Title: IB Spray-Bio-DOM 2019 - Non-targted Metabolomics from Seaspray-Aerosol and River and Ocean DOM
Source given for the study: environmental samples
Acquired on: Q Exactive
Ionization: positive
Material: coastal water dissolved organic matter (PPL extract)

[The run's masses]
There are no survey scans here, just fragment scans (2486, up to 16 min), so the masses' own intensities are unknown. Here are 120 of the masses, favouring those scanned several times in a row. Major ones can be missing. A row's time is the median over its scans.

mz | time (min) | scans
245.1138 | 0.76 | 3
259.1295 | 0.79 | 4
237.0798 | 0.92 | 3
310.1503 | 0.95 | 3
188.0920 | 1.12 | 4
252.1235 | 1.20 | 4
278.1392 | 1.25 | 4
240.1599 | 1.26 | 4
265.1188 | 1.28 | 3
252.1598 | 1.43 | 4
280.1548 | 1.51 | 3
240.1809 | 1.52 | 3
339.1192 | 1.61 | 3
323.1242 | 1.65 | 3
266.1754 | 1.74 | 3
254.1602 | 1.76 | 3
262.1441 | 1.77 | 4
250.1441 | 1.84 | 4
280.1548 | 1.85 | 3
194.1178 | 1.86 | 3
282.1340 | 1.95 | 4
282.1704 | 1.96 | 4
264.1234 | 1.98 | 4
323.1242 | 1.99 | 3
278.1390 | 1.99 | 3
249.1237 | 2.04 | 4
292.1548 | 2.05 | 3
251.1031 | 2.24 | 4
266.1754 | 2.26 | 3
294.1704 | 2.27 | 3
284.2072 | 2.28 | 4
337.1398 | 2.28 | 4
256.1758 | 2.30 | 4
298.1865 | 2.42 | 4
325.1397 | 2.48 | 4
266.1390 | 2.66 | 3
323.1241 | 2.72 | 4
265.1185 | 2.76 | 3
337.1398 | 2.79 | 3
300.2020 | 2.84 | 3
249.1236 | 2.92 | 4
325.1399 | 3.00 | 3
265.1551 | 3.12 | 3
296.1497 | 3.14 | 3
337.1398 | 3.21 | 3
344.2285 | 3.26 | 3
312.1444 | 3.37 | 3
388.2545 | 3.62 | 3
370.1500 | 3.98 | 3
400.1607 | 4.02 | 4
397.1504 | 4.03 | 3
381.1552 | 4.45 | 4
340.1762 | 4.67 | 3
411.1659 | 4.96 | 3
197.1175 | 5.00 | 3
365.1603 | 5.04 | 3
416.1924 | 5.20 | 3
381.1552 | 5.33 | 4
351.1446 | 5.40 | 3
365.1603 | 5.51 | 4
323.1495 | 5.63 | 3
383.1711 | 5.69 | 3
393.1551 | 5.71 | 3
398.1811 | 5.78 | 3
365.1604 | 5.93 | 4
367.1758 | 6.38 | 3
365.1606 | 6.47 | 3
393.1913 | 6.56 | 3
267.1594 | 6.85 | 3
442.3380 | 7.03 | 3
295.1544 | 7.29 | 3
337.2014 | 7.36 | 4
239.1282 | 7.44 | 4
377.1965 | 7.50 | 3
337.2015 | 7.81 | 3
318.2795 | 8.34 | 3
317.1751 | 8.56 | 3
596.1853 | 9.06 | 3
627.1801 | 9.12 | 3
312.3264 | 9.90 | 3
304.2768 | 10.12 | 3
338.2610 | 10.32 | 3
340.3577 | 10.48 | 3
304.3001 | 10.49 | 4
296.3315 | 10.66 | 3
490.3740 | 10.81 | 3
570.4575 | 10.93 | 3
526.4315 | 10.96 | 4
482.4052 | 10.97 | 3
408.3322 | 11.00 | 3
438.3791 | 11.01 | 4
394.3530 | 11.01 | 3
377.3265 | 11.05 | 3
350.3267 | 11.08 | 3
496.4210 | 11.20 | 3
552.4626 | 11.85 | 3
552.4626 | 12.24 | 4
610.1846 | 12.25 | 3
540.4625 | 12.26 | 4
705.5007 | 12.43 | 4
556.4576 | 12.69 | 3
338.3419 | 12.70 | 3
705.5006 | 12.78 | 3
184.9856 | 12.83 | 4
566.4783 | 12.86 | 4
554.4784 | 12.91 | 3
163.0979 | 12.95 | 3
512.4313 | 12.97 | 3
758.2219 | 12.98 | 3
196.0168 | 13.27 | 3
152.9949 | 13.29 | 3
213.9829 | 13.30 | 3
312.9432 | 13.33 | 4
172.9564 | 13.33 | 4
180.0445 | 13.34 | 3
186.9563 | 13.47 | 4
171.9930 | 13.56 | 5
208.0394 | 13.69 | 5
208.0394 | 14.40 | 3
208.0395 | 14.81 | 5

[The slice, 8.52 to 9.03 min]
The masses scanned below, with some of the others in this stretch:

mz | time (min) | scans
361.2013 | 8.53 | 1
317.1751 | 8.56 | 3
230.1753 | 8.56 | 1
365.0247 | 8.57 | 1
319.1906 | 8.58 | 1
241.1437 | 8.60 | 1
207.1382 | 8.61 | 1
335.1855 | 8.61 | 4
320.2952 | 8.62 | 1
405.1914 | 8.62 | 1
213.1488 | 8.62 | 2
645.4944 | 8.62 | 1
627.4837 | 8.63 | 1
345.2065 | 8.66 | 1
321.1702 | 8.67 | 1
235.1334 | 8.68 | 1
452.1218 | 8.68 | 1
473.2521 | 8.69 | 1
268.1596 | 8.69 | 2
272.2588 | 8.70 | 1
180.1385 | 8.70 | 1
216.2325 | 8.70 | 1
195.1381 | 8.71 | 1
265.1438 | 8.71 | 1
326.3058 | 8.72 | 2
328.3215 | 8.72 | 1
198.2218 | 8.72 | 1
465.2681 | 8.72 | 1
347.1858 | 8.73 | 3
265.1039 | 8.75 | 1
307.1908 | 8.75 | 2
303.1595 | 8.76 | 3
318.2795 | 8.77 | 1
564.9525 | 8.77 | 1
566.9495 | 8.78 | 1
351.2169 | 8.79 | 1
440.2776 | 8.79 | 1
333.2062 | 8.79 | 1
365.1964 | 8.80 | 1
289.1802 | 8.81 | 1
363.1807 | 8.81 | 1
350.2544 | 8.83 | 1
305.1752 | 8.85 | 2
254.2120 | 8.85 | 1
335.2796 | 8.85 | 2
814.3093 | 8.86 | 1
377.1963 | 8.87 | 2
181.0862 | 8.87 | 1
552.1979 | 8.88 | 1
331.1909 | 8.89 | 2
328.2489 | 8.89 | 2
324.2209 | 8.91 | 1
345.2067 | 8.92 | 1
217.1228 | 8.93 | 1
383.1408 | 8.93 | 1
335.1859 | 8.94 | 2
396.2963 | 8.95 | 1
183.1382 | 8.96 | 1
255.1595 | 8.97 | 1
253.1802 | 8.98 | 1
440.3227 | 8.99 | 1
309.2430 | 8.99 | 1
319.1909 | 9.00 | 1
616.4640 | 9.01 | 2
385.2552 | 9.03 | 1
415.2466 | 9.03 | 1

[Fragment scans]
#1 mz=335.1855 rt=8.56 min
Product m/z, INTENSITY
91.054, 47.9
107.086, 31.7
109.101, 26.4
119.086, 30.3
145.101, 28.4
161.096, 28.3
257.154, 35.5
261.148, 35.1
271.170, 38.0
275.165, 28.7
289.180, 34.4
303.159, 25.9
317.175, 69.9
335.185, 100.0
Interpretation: Peaks explained: 317.175 C19H25O4+, 91.054 C7H7+. Ion formula C19H27O5+; adduct and structure open.

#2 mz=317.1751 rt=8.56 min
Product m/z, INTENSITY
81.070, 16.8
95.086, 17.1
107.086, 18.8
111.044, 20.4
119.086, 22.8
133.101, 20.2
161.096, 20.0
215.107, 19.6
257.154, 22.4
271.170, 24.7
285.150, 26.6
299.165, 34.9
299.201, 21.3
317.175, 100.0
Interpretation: Assigned product ions: 299.165 C19H23O3+, 285.150 C18H21O3+. Ion formula C19H25O4+; adduct and structure open.

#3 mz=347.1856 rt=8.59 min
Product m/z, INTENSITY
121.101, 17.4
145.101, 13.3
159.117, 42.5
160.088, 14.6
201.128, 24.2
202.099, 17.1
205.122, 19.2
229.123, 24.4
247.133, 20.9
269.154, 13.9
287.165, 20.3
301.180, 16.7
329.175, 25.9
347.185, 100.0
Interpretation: Peaks explained: 329.175 C20H25O4+, 229.123 C15H17O2+, 159.117 C12H15+. Ion formula C20H27O5+; adduct and structure open.

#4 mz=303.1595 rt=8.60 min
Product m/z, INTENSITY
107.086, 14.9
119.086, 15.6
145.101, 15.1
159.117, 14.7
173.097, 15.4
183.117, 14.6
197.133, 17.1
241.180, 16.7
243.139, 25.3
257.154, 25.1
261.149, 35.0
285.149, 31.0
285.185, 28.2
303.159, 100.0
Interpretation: Fragment formulas: 285.149 C18H21O3+, 261.149 C16H21O3+. Ion formula C18H23O4+; adduct and structure open.

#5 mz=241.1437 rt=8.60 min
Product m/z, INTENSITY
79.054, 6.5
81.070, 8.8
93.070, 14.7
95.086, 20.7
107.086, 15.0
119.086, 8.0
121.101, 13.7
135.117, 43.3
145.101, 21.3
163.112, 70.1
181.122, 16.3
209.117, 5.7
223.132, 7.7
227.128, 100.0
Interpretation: Assigned product ions: 227.128 C12H19O4+, 181.122 C11H17O2+, 163.112 C11H15O+, 145.101 C11H13+, 135.117 C10H15+, 95.086 C7H11+. Ion C13H21O4+, likely [M+H]+ of C13H20O4; structure open.

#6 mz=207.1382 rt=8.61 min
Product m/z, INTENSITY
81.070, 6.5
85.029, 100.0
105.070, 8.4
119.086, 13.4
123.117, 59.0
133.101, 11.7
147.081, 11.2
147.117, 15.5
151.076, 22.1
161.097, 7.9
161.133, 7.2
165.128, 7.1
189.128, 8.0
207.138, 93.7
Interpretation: Assigned product ions: 123.117 C9H15+, 85.029 C4H5O2+. Ion formula C13H19O2+; adduct and structure open.

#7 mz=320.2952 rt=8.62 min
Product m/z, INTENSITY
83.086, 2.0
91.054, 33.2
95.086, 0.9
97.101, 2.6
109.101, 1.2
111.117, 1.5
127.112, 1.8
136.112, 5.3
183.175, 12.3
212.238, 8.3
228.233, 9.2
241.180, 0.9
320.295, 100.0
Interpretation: Fragment formulas: 183.175 C12H23O+, 91.054 C7H7+. Ion C21H38NO+, likely [M]+ of C21H38NO; structure open. Likely class: Benzene and substituted derivatives.

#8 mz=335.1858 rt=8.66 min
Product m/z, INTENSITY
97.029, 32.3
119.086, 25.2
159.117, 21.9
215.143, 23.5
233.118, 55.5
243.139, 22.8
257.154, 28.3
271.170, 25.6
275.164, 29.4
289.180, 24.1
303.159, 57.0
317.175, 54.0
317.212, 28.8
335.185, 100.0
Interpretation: Fragment formulas: 317.175 C19H25O4+, 303.159 C18H23O4+, 233.118 C14H17O3+, 97.029 C5H5O2+. Ion formula C19H27O5+; adduct and structure open.

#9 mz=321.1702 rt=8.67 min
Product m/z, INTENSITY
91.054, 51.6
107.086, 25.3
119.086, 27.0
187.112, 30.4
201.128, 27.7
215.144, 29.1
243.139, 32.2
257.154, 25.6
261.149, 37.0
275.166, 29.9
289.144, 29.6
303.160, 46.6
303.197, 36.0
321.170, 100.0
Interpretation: Fragment formulas: 303.160 C18H23O4+, 275.166 C17H23O3+, 261.149 C16H21O3+, 243.139 C16H19O2+, 187.112 C13H15O+, 91.054 C7H7+. Ion C18H25O5+, likely [M+H]+ of C18H24O5; structure open.

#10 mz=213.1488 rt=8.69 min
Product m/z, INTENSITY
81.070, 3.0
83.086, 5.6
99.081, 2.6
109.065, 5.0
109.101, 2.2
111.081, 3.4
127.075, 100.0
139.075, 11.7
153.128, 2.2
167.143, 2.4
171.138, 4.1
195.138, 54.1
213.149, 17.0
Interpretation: Assigned product ions: 195.138 C12H19O2+, 139.075 C8H11O2+, 127.075 C7H11O2+. Ion formula C12H21O3+; adduct and structure open.

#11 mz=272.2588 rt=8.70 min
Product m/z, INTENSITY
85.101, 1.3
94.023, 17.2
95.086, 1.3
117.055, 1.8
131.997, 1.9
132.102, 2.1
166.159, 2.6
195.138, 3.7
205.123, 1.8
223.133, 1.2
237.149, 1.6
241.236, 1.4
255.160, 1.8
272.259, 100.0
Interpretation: Assigned product ions: 132.102 C6H14NO2+, 95.086 C7H11+, 85.101 C6H13+. Tentative composition C16H34NO2+.

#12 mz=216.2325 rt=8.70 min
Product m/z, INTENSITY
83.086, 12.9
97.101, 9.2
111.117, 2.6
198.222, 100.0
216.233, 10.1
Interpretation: Mass differences fit H2O to 198.222. Tentatively the lipid SPB 13:0;O (C13H29NO, [M+H]+).

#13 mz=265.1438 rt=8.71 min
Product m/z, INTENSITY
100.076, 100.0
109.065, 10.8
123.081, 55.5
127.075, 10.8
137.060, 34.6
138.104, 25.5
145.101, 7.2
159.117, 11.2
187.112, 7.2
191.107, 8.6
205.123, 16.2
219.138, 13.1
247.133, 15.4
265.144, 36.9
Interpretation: Mass differences fit H2O to 247.133, CH2O2 to 219.138, C2H4O2 to 205.123. Fragment formulas: 205.123 C13H17O2+, 137.060 C8H9O2+, 123.081 C8H11O+. Ion formula C15H21O4+; adduct and structure open.

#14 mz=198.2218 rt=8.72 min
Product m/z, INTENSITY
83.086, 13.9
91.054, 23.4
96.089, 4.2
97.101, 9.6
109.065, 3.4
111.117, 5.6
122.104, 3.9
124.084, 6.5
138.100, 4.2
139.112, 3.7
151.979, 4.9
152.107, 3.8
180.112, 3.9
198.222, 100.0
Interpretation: Assigned product ions: 111.117 C8H15+, 97.101 C7H13+, 83.086 C6H11+. Ion formula C13H28N+; adduct and structure open.

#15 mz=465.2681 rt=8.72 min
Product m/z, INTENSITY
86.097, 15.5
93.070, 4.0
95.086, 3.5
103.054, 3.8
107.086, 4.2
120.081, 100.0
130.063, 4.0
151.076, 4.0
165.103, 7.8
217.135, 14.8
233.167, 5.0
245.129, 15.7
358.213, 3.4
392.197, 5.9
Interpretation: By mass alone: 165.103 C9H13N2O+, 120.081 C8H10N+, 86.097 C5H12N+.

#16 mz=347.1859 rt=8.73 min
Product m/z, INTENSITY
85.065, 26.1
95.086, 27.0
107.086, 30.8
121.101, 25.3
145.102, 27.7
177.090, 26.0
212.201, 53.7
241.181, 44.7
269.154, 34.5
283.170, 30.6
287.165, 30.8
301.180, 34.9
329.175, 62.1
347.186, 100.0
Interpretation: Fragment formulas: 329.175 C20H25O4+, 301.180 C19H25O3+, 287.165 C18H23O3+, 283.170 C19H23O2+, 269.154 C18H21O2+, 107.086 C8H11+. Ion formula C20H27O5+; adduct and structure open.

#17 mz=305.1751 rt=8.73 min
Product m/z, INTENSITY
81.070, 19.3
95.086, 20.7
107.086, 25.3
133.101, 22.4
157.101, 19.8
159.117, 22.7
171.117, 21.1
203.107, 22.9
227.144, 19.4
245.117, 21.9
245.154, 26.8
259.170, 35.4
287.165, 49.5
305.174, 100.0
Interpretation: Peaks explained: 287.165 C18H23O3+, 259.170 C17H23O2+, 245.154 C16H21O2+, 203.107 C13H15O2+, 159.117 C12H15+, 107.086 C8H11+. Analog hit: parthenolide | C=C1C(=O)OC2C1CCC(C)=CCCC1(C)OC21 | [M+H]+ | delta +56.0262 | +C3H4O. Ion C18H25O4+, neutral C18H24O4. The scaffold is a hypothesis.

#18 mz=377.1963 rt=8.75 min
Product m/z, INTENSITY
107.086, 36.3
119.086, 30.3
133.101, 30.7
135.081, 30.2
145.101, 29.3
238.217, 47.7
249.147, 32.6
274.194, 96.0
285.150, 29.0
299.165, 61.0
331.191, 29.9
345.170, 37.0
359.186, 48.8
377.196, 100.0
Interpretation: Fragments: 359.186 C21H27O5+, 345.170 C20H25O5+, 299.165 C19H23O3+, 107.086 C8H11+. Ion formula C21H29O6+; adduct and structure open.

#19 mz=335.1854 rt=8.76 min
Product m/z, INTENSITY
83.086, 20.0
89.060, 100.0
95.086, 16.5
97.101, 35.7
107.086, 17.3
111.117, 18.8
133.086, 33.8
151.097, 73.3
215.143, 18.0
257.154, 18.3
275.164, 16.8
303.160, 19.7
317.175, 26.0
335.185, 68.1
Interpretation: Fragments: 317.175 C19H25O4+, 151.097 C6H15O4+, 97.101 C7H13+, 83.086 C6H11+. Ion formula C19H27O5+; adduct and structure open.

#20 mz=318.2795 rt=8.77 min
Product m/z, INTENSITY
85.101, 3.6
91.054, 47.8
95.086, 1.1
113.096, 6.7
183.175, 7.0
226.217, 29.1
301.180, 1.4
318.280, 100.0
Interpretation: Assigned product ions: 226.217 C14H28NO+, 183.175 C12H23O+, 113.096 C7H13O+, 91.054 C7H7+. Ion formula C21H36NO+; adduct and structure open. Likely class: Benzene and substituted derivatives.

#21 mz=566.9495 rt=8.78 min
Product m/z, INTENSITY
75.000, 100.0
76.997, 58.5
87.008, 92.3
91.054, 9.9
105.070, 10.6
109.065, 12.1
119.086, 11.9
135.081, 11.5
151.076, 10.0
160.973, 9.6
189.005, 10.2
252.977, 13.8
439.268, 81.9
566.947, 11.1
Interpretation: By mass alone: 135.081 C9H11O+, 119.086 C9H11+, 109.065 C7H9O+, 105.070 C8H9+, 87.008 C3H3O3+.

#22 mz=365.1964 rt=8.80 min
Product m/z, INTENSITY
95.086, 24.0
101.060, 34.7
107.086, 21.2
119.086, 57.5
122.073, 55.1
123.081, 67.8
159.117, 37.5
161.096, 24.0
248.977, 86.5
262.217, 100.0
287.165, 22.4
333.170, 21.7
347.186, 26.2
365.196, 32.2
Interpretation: Mass differences fit H2O to 347.186, CH4O to 333.170. Peaks explained: 347.186 C20H27O5+, 159.117 C12H15+, 123.081 C8H11O+, 119.086 C9H11+, 101.060 C5H9O2+, 95.086 C7H11+. Ion C20H29O6+, likely [M+H]+ of C20H28O6; structure open.

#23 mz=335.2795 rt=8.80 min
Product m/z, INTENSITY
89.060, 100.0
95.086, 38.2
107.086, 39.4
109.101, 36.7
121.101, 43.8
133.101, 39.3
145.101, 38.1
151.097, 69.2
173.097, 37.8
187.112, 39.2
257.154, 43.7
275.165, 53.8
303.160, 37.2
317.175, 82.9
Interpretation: Fragments: 151.097 C6H15O4+, 133.101 C10H13+, 121.101 C9H13+, 107.086 C8H11+. Ion C18H39O5+, likely [M+H]+ of C18H38O5; structure open.
Chance of each structure for C18H38O5 [M+H]+: 12-[2-[2-(2-hydroxyethoxy)ethoxy]ethoxy]dodecan-1-ol, OCCCCCCCCCCCCOCCOCCOCCO, p=0.10; 1-[2-[2-(2-hydroxyethoxy)ethoxy]ethoxy]dodecan-2-ol, CCCCCCCCCCC(O)COCCOCCOCCO, p=0.08; none of these, p=0.82

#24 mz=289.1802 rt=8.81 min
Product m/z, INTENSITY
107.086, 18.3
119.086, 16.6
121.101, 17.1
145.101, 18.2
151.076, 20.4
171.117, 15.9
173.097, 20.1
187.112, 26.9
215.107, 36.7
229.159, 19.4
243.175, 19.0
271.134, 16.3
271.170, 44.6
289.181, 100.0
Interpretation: Ion formula C18H25O3+; adduct and structure open.

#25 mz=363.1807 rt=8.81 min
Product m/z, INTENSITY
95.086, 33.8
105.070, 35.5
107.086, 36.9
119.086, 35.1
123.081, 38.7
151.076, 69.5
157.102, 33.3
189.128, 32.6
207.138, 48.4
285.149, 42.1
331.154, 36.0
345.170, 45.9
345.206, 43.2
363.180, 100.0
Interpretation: Assigned ions: 345.170 C20H25O5+, 285.149 C18H21O3+, 207.138 C13H19O2+, 151.076 C9H11O2+. Ion formula C20H27O6+; adduct and structure open.

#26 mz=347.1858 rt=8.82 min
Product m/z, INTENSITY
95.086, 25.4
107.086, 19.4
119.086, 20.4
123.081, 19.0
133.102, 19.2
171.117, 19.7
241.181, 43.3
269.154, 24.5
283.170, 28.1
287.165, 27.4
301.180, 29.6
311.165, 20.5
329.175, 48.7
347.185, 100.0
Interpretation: Assigned ions: 329.175 C20H25O4+, 301.180 C19H25O3+, 287.165 C18H23O3+, 283.170 C19H23O2+, 269.154 C18H21O2+, 95.086 C7H11+. Ion formula C20H27O5+; adduct and structure open.

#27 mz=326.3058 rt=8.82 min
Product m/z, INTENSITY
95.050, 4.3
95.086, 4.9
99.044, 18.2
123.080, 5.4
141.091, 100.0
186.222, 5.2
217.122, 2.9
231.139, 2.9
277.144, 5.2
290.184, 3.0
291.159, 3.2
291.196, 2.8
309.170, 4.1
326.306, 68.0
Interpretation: Ion formula C20H40NO2+; adduct and structure open.

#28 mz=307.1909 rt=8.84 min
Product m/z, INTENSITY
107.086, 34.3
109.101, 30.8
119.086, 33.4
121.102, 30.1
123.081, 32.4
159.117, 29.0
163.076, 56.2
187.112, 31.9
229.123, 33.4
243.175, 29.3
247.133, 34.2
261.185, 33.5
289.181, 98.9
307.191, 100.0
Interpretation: Assigned ions: 289.181 C18H25O3+, 163.076 C10H11O2+, 107.086 C8H11+. Ion formula C18H27O4+; adduct and structure open.

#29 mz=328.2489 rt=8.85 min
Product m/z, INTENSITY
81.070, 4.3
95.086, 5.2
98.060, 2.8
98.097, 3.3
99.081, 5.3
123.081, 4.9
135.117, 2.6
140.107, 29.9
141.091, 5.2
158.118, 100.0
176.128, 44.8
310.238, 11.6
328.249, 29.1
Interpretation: Peaks explained: 176.128 C8H18NO3+, 158.118 C8H16NO2+. C18H33NO4, [M+H]+: CC(C)CC1NC(=O)CCCCCCCC(C)OC(=O)CC1O or an isomer (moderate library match).

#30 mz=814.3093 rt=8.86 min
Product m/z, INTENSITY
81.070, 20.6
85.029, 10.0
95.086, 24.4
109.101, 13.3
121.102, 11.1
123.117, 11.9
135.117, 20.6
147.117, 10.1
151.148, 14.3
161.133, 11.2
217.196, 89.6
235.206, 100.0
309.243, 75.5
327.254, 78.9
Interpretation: By mass alone: 151.148 C11H19+, 135.117 C10H15+, 109.101 C8H13+, 95.086 C7H11+, 81.070 C6H9+.

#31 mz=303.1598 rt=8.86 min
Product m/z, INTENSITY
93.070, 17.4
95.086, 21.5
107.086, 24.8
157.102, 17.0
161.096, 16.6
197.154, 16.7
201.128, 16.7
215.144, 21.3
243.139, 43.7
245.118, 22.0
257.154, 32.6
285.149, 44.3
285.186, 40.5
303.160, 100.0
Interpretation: Fragments: 285.149 C18H21O3+, 257.154 C17H21O2+, 245.118 C15H17O3+, 243.139 C16H19O2+, 107.086 C8H11+, 95.086 C7H11+. Ion formula C18H23O4+; adduct and structure open. May be an in-source fragment.

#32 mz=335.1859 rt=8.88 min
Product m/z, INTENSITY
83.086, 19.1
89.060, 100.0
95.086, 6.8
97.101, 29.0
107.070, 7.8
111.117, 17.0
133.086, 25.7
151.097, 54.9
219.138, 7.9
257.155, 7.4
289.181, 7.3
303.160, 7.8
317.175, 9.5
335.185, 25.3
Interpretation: Fragments: 151.097 C6H15O4+, 97.101 C7H13+, 83.086 C6H11+. Ion formula C19H27O5+; adduct and structure open.

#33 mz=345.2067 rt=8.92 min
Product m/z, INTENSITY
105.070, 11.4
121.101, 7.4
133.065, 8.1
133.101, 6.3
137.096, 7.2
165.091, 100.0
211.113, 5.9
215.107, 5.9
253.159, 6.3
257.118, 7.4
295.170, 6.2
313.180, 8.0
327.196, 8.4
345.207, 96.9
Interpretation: Assigned ions: 327.196 C21H27O3+, 313.180 C20H25O3+, 165.091 C10H13O2+, 133.065 C9H9O+, 121.101 C9H13+, 105.070 C8H9+. Ion formula C21H29O4+; adduct and structure open.

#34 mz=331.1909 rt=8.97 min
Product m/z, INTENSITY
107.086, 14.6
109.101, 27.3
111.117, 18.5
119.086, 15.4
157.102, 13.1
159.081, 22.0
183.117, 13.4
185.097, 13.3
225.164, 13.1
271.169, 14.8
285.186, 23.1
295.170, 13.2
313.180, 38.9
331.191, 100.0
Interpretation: Assigned product ions: 313.180 C20H25O3+, 285.186 C19H25O2+, 109.101 C8H13+. Ion formula C20H27O4+; adduct and structure open.

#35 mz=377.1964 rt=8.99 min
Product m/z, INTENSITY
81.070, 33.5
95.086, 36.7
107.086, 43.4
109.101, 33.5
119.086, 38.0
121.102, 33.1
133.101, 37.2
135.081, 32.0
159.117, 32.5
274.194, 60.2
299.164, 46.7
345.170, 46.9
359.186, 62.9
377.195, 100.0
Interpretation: Fragments: 359.186 C21H27O5+, 345.170 C20H25O5+, 299.164 C19H23O3+. Ion formula C21H29O6+; adduct and structure open. Likely class: Prenol lipids.

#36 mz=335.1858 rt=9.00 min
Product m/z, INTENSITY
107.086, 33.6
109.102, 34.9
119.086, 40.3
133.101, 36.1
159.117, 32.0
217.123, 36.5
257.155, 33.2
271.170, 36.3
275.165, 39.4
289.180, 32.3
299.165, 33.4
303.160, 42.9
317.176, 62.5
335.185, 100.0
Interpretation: Fragment formulas: 317.176 C19H25O4+, 303.160 C18H23O4+, 275.165 C17H23O3+, 271.170 C18H23O2+, 217.123 C14H17O2+, 119.086 C9H11+. Ion formula C19H27O5+; adduct and structure open.

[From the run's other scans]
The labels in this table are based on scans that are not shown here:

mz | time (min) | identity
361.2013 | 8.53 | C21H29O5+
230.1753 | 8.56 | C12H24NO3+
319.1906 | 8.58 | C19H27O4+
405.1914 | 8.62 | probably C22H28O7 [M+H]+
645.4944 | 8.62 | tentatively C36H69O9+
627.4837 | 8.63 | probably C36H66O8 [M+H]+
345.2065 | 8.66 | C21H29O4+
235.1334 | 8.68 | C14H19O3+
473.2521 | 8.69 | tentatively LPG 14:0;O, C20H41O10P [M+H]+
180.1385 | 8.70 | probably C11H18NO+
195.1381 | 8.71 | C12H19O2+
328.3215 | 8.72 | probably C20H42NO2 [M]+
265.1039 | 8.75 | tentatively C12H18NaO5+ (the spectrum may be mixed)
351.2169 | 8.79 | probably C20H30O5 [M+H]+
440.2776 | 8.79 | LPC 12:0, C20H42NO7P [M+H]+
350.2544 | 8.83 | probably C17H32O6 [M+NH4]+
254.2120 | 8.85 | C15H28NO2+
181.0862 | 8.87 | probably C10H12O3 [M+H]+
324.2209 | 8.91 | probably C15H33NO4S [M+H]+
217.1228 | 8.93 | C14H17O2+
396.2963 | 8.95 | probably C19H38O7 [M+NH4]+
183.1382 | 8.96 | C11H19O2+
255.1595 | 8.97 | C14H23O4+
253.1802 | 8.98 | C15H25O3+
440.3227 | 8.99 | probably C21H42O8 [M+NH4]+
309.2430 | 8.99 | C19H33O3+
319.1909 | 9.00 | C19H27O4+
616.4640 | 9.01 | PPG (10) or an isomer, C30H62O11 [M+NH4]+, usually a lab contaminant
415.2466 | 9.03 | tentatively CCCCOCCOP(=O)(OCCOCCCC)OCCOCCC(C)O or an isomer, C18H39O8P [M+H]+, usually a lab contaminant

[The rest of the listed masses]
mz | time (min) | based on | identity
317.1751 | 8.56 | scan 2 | C19H25O4+
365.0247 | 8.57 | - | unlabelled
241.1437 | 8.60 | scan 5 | probably C13H20O4 [M+H]+
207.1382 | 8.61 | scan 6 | C13H19O2+
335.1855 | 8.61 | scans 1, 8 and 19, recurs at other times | C19H27O5+ (perhaps background, or a peak's tail)
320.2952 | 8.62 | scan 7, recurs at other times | probably C21H38NO [M]+ (perhaps background, or a peak's tail)
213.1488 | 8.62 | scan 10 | C12H21O3+
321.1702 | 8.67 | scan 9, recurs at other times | probably C18H24O5 [M+H]+ (perhaps background, or a peak's tail)
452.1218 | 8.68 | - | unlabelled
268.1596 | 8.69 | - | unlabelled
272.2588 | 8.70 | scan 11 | tentatively C16H34NO2+
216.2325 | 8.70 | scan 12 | tentatively SPB 13:0;O, C13H29NO [M+H]+
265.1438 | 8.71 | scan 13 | C15H21O4+
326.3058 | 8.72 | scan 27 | C20H40NO2+
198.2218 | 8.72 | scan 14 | probably C13H28N+
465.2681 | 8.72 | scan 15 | unlabelled
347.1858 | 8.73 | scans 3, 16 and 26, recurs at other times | C20H27O5+ (perhaps background, or a peak's tail)
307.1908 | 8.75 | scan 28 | C18H27O4+
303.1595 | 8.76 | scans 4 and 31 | C18H23O4+
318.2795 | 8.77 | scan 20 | C21H36NO+
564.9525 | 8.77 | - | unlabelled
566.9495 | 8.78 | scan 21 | unlabelled
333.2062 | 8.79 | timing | probably [M+H-H2O]+ of the molecule that gives 351.2169 (C20H30O5)
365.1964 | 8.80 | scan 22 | probably C20H28O6 [M+H]+
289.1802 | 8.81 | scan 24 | C18H25O3+
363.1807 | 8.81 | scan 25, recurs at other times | C20H27O6+ (perhaps background, or a peak's tail)
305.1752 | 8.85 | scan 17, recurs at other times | probably C18H24O4 [M+H]+ (perhaps background, or a peak's tail)
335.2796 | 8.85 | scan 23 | probably C18H38O5 [M+H]+
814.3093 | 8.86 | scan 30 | unlabelled
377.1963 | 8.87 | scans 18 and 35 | C21H29O6+
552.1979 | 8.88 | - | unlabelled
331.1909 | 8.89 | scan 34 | C20H27O4+
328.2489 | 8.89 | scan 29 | tentatively CC(C)CC1NC(=O)CCCCCCCC(C)OC(=O)CC1O or an isomer, C18H33NO4 [M+H]+
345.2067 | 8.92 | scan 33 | C21H29O4+
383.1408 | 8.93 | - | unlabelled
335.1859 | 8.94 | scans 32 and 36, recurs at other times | C19H27O5+ (perhaps background, or a peak's tail)
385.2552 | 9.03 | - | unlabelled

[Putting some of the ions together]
- At 8.79 min, 2 masses probably come from one molecule, C20H30O5: 351.2169 [M+H]+ and 333.2062 [M+H-H2O]+.